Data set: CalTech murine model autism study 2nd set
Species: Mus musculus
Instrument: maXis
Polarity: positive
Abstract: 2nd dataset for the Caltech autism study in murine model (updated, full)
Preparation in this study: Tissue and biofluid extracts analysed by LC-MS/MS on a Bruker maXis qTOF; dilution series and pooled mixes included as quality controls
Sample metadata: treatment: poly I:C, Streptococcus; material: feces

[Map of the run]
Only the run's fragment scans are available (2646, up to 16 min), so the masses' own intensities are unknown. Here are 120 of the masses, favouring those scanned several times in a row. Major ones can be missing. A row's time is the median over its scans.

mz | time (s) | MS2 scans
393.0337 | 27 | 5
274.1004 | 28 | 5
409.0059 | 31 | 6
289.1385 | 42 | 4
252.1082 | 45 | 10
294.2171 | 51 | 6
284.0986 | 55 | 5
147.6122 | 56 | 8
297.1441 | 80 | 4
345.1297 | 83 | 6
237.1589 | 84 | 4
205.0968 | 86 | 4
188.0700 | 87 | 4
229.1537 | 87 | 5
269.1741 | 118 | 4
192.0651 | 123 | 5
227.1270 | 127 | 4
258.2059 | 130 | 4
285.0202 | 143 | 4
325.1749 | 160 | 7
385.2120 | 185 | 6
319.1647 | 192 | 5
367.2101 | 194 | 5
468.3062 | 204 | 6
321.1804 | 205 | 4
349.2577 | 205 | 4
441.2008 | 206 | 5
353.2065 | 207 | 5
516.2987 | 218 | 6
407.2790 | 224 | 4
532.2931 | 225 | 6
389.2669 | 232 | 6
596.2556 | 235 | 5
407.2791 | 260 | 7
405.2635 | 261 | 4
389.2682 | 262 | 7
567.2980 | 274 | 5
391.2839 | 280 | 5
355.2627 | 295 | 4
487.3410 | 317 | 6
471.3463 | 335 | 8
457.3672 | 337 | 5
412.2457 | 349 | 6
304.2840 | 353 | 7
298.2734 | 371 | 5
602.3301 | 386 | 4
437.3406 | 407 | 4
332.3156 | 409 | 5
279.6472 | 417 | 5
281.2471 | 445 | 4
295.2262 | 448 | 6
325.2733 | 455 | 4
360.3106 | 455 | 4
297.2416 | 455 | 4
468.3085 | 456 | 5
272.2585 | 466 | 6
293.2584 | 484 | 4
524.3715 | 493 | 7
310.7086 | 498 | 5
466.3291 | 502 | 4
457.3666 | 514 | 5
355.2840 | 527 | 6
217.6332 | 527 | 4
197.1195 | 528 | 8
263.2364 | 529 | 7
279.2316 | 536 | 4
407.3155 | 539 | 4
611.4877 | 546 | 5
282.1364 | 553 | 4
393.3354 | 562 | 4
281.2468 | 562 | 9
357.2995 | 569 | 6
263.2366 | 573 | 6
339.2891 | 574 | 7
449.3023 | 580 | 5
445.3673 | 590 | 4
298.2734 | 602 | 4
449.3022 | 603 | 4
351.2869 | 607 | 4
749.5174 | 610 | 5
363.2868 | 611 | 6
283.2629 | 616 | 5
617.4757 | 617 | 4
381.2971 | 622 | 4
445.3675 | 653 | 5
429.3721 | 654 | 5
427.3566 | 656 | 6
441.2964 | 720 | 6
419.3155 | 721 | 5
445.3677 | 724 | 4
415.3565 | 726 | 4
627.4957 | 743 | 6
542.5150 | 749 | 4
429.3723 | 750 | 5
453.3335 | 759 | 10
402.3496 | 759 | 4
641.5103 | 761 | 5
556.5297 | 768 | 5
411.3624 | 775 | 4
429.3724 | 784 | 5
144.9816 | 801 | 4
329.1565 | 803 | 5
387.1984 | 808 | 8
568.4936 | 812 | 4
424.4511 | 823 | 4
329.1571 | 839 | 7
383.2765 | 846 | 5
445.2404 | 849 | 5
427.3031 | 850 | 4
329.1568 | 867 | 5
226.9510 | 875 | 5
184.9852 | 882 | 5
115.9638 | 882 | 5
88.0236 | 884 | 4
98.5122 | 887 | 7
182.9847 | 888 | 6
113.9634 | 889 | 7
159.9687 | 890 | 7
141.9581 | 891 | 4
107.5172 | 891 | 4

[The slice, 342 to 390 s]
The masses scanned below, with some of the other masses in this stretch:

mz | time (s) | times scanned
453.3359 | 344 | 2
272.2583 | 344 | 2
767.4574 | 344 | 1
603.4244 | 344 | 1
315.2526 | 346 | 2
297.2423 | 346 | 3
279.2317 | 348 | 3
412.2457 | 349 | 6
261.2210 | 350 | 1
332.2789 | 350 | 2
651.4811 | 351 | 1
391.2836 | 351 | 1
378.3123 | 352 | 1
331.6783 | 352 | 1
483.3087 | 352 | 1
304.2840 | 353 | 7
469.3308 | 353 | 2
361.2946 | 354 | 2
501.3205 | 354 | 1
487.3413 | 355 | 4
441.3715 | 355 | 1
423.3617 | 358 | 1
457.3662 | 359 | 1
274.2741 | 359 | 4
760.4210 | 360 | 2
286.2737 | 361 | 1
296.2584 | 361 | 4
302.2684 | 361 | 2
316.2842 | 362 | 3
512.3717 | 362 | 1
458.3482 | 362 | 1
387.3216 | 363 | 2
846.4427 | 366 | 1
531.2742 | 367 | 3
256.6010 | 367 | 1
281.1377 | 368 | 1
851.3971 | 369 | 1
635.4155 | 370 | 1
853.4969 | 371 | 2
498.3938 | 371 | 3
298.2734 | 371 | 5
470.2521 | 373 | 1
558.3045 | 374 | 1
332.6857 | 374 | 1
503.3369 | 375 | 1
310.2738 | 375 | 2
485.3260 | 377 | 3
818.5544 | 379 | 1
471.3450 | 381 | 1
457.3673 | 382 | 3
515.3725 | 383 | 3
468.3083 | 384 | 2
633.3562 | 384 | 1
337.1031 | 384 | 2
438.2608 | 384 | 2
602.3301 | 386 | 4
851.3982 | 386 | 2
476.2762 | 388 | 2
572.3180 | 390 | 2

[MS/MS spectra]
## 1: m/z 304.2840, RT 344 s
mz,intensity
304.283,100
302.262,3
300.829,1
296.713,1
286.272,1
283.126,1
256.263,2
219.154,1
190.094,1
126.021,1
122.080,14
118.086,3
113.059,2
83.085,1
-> Best ion formula, uncertain: C17H38NO3+. Confidence 0.60.
Peaks: 83.085: C6H11+ | 118.086: C5H12NO2+ | 122.080: C4H12NO3+ | 256.263: C16H34NO+ loss of CH4O2 | 304.283: precursor

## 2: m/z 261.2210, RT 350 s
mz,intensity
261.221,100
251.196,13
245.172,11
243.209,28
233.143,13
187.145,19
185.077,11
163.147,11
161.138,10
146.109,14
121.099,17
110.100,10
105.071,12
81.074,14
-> Ion formula C18H29O+; adduct and structure open.

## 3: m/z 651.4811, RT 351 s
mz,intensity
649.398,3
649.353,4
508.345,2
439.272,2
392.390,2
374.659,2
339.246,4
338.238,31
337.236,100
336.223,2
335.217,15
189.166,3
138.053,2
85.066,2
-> C36H68NaO8+; most likely C18H34O4 as [2M+Na]+. No structure assigned. Another ion of the same compound would help confirm this. Confidence 0.88.

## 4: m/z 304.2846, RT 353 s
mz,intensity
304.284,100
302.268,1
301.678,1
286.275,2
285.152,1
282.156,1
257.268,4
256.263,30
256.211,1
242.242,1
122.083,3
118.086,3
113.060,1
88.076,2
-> Best ion formula, uncertain: C17H38NO3+. A better scan would help confirm this. Confidence 0.89.
Peaks: 88.076: C4H10NO+ | 118.086: C5H12NO2+ | 256.263: C16H34NO+ loss of CH4O2 | 286.275: C17H36NO2+ loss of H2O | 304.284: precursor

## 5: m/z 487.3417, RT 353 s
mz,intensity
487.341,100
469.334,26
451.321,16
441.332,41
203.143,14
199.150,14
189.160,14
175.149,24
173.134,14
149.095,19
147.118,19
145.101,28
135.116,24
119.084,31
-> Ion formula C30H47O5+; adduct and structure open.

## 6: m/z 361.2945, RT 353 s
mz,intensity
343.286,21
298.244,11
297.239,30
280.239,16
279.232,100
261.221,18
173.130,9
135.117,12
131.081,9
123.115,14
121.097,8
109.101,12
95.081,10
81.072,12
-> Ion formula C20H41O5+; adduct and structure open. A better scan would help confirm this. Confidence 0.90.
Peaks: 109.101: C8H13+ | 135.117: C10H15+ | 261.221: C18H29O+ | 279.232: C18H31O2+
Ranked candidates for C20H40O5 [M+H]+: 0.12 ethyl 9,10,18-trihydroxyoctadecanoate, CCOC(=O)CCCCCCCC(O)C(O)CCCCCCCCO | 0.10 12-ethoxy-9,13-dihydroxyoctadecanoic acid, CCCCCC(O)C(CCC(O)CCCCCCCC(=O)O)OCC | 0.04 ethyl 9,10,12-trihydroxyoctadecanoate, CCCCCCC(O)CC(O)C(O)CCCCCCCC(=O)OCC | 0.74 none of these

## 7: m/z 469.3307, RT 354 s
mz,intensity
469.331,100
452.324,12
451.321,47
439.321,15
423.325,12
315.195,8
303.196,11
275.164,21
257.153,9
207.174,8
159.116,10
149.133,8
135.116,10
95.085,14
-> Ion formula C30H45O4+; adduct and structure open. Confidence 1.00.
Peaks: 95.085: C7H11+ | 135.116: C10H15+ | 149.133: C11H17+ | 159.116: C12H15+ | 207.174: C14H23O+ | 257.153: C17H21O2+ | 275.164: C17H23O3+ | 303.196: C19H27O3+ | 315.195: C20H27O3+ | 423.325: C29H43O2+ loss of CH2O2 | 439.321: C29H43O3+ loss of CH2O | 451.321: C30H43O3+ loss of H2O | 469.331: precursor

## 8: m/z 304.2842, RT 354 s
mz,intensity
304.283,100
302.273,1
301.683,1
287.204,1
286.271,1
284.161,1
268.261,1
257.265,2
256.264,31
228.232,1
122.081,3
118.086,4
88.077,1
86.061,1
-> [M+H]+ of C17H37NO3; a weak lead is N,N-bis(2-hydroxyethyl)tridecan-1-amine oxide, CCCCCCCCCCCCC[N+]([O-])(CCO)CCO or something close to it. Confidence 0.52.
Peaks: 118.086: C5H12NO2+ | 122.081: C4H12NO3+ | 256.264: C16H34NO+ loss of CH4O2 | 304.283: precursor
Ranked candidates for C17H37NO3 [M+H]+: 0.40 N,N-bis(2-hydroxyethyl)tridecan-1-amine oxide, CCCCCCCCCCCCC[N+]([O-])(CCO)CCO | 0.60 none of these

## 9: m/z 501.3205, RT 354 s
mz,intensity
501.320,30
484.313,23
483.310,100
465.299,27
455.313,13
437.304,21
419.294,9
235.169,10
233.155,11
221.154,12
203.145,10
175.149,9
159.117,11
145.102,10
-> Ion formula C30H45O6+; adduct and structure open. Confidence 1.00.
Peaks: 159.117: C12H15+ | 221.154: C14H21O2+ | 235.169: C15H23O2+ | 419.294: C29H39O2+ | 437.304: C29H41O3+ loss of CH2O2 + H2O | 455.313: C29H43O4+ loss of CH2O2 | 465.299: C30H41O4+ loss of 2 H2O | 483.310: C30H43O5+ loss of H2O | 501.320: precursor

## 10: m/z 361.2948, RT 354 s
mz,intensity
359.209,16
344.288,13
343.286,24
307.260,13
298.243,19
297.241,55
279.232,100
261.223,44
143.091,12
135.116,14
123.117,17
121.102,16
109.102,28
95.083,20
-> C20H41O5+; most likely C20H40O5 as [M+H]+. No structure assigned.

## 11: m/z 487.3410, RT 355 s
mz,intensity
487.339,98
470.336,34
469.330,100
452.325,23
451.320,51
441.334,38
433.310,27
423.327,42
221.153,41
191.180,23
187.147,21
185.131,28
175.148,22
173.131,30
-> Ion formula C30H47O5+; adduct and structure open. Confidence 1.00.
Peaks: 173.131: C13H17+ | 175.148: C13H19+ | 187.147: C14H19+ | 221.153: C14H21O2+ | 423.327: C29H43O2+ loss of CH2O2 + H2O | 433.310: C30H41O2+ loss of 3 H2O | 441.334: C29H45O3+ loss of CH2O2 | 451.320: C30H43O3+ loss of 2 H2O | 469.330: C30H45O4+ loss of H2O | 487.339: precursor

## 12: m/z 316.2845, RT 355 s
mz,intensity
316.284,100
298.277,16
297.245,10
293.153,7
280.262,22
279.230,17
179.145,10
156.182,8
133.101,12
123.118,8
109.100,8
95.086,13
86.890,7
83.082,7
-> Ion formula C18H38NO3+; adduct and structure open.

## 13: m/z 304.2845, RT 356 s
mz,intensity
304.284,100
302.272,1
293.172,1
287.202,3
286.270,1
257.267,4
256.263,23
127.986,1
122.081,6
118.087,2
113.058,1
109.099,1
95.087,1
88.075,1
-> Best ion formula, uncertain: C17H38NO3+. A better scan would help confirm this. Confidence 0.78.
Peaks: 88.075: C4H10NO+ | 122.081: C4H12NO3+ | 256.263: C16H34NO+ loss of CH4O2 | 304.284: precursor

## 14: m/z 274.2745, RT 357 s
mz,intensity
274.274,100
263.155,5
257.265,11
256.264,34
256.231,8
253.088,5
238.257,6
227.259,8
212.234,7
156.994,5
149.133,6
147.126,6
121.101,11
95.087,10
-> Best ion formula, uncertain: C16H36NO2+.

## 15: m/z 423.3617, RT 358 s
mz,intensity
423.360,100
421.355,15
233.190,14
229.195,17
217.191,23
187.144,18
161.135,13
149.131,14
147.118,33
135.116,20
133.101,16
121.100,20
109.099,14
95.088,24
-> Best ion formula, uncertain: C30H47O+. Another ion of the same compound would help confirm this.

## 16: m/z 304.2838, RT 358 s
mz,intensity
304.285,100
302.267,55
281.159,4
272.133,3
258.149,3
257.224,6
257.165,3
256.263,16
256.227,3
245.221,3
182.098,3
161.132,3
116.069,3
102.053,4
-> Best ion formula, uncertain: C17H38NO3+.

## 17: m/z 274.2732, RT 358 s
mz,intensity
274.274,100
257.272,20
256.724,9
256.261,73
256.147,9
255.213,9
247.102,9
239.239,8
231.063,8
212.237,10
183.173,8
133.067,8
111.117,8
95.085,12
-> Best ion formula, uncertain: C16H36NO2+.

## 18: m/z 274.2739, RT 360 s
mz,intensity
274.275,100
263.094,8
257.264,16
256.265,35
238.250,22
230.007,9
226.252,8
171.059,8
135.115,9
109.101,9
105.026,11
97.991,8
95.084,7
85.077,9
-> Best ion formula, uncertain: C16H36NO2+.

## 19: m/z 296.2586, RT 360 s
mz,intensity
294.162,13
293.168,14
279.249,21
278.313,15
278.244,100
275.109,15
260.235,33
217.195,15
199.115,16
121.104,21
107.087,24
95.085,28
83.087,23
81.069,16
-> Ion formula C18H34NO2+; adduct and structure open.

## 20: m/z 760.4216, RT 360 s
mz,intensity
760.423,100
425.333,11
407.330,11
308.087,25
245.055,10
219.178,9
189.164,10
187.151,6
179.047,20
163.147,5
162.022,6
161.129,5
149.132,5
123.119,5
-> By mass alone: 163.147 C12H19+, 149.132 C11H17+.

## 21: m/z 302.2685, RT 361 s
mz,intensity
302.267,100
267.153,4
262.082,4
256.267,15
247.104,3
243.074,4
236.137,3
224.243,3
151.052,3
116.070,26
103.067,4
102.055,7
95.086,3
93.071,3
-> Ion formula C17H36NO3+; adduct and structure open.

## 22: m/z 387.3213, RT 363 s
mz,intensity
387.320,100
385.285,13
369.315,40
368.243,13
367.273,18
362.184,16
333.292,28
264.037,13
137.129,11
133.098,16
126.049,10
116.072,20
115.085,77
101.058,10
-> Best ion formula, uncertain: C21H43N2O4+.

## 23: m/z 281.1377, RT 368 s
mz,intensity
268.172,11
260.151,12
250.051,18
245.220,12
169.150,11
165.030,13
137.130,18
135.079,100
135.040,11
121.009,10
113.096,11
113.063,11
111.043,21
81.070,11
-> Ion formula C15H21O5+; adduct and structure open. Confidence 0.91.
Peaks: 81.070: C6H9+ | 111.043: C6H7O2+ | 113.096: C7H13O+ | 135.079: C9H11O+

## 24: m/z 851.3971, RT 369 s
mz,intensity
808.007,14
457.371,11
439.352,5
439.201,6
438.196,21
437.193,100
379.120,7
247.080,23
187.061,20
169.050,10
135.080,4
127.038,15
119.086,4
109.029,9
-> Ion formula C48H60NaO12+; adduct and structure open. Confidence 0.90.
Peaks: 109.029: C6H5O2+ | 127.038: C6H7O3+ | 169.050: C8H9O4+ | 187.061: C8H11O5+ | 379.120: C13H24NaO11+ | 437.193: C24H30NaO6+ | 439.352: C28H48NaO2+

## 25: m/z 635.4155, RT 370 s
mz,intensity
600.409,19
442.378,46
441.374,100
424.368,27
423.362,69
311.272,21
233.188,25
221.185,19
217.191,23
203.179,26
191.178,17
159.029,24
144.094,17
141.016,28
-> Ion formula C36H59O9+; adduct and structure open.

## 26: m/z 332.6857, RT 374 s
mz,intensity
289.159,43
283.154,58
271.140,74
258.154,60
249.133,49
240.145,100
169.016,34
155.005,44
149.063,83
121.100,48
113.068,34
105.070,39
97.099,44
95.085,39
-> By mass alone: 121.100 C9H13+, 105.070 C8H9+, 95.085 C7H11+.

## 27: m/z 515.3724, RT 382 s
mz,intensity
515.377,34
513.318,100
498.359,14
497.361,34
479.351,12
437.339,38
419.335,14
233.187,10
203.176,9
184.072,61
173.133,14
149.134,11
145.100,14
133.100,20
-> Losses from the precursor: H2O to 497.361, 2 H2O to 479.351. By mass alone: 173.133 C13H17+, 133.100 C10H13+.

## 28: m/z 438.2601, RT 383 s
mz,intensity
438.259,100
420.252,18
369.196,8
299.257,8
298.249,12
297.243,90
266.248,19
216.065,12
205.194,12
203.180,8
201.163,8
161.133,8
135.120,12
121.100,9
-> Ion formula C20H41NO7P+; adduct and structure open. Confidence 0.93. Class: Glycerophospholipids.
Peaks: 121.100: C9H13+ | 161.133: C12H17+ | 201.163: C15H21+ | 203.180: C15H23+ | 266.248: C17H32NO+ | 297.243: C18H33O3+ | 299.257: C18H35O3+ | 420.252: C20H39NO6P+ loss of H2O | 438.259: precursor

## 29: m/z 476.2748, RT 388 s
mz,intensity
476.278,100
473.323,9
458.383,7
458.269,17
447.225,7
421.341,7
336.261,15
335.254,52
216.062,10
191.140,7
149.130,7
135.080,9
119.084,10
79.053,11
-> Best ion formula, uncertain: C23H43NO7P+. A better scan would help confirm this.

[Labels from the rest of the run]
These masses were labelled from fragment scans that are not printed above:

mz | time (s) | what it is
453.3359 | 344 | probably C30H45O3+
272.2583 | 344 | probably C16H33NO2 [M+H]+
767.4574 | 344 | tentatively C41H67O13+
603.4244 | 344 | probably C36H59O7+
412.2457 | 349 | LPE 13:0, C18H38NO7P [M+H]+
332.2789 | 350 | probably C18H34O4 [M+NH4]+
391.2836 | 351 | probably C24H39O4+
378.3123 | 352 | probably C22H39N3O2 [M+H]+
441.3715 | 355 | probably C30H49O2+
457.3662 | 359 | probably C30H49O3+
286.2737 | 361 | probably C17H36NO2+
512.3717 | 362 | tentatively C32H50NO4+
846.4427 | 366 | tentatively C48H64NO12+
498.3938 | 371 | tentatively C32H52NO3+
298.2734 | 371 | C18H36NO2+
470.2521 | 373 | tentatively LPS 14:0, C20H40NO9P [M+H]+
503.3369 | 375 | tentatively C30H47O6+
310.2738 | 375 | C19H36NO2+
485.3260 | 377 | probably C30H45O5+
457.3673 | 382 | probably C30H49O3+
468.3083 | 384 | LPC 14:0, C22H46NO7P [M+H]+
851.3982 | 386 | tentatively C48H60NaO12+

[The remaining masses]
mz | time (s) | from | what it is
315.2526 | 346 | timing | probably [M+H]+ of the molecule that gives 332.2789 (C18H34O4)
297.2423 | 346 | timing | probably [M+H-H2O]+ of the molecule that gives 332.2789 (C18H34O4)
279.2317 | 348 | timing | probably [M+H-2H2O]+ of the molecule that gives 332.2789 (C18H34O4)
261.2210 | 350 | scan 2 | probably C18H29O+
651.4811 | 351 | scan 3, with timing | probably [2M+Na]+ of the molecule that gives 332.2789 (C18H34O4)
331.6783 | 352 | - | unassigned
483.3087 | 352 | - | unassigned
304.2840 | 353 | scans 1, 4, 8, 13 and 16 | tentatively N,N-bis(2-hydroxyethyl)tridecan-1-amine oxide or an isomer, C17H37NO3 [M+H]+, usually a lab contaminant
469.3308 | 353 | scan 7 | C30H45O4+
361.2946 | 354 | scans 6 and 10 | probably C20H40O5 [M+H]+
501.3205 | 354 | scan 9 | C30H45O6+
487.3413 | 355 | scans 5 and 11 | probably C30H47O5+
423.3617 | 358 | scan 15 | tentatively C30H47O+
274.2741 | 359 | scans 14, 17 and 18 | tentatively C16H36NO2+
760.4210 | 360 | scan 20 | unassigned
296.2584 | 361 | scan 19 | probably C18H34NO2+
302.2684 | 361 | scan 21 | probably C17H36NO3+
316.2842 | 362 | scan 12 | probably C18H38NO3+
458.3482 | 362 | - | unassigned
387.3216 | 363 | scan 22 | tentatively C21H43N2O4+
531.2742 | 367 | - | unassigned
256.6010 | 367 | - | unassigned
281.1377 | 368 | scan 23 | C15H21O5+
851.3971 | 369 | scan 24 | C48H60NaO12+
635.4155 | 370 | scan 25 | probably C36H59O9+
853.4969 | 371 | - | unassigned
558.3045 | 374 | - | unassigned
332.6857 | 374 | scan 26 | unassigned
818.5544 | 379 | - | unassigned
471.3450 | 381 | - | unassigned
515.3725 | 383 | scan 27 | unassigned
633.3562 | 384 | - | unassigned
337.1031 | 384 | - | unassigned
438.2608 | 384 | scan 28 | C20H41NO7P+
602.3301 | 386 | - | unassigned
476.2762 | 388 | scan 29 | tentatively C23H43NO7P+
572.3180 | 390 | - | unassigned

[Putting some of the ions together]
- At 350 s, 5 masses probably come from one molecule, C18H34O4: 332.2789 [M+NH4]+, 315.2526 [M+H]+, 297.2423 [M+H-H2O]+, 279.2317 [M+H-2H2O]+ and 651.4811 [2M+Na]+.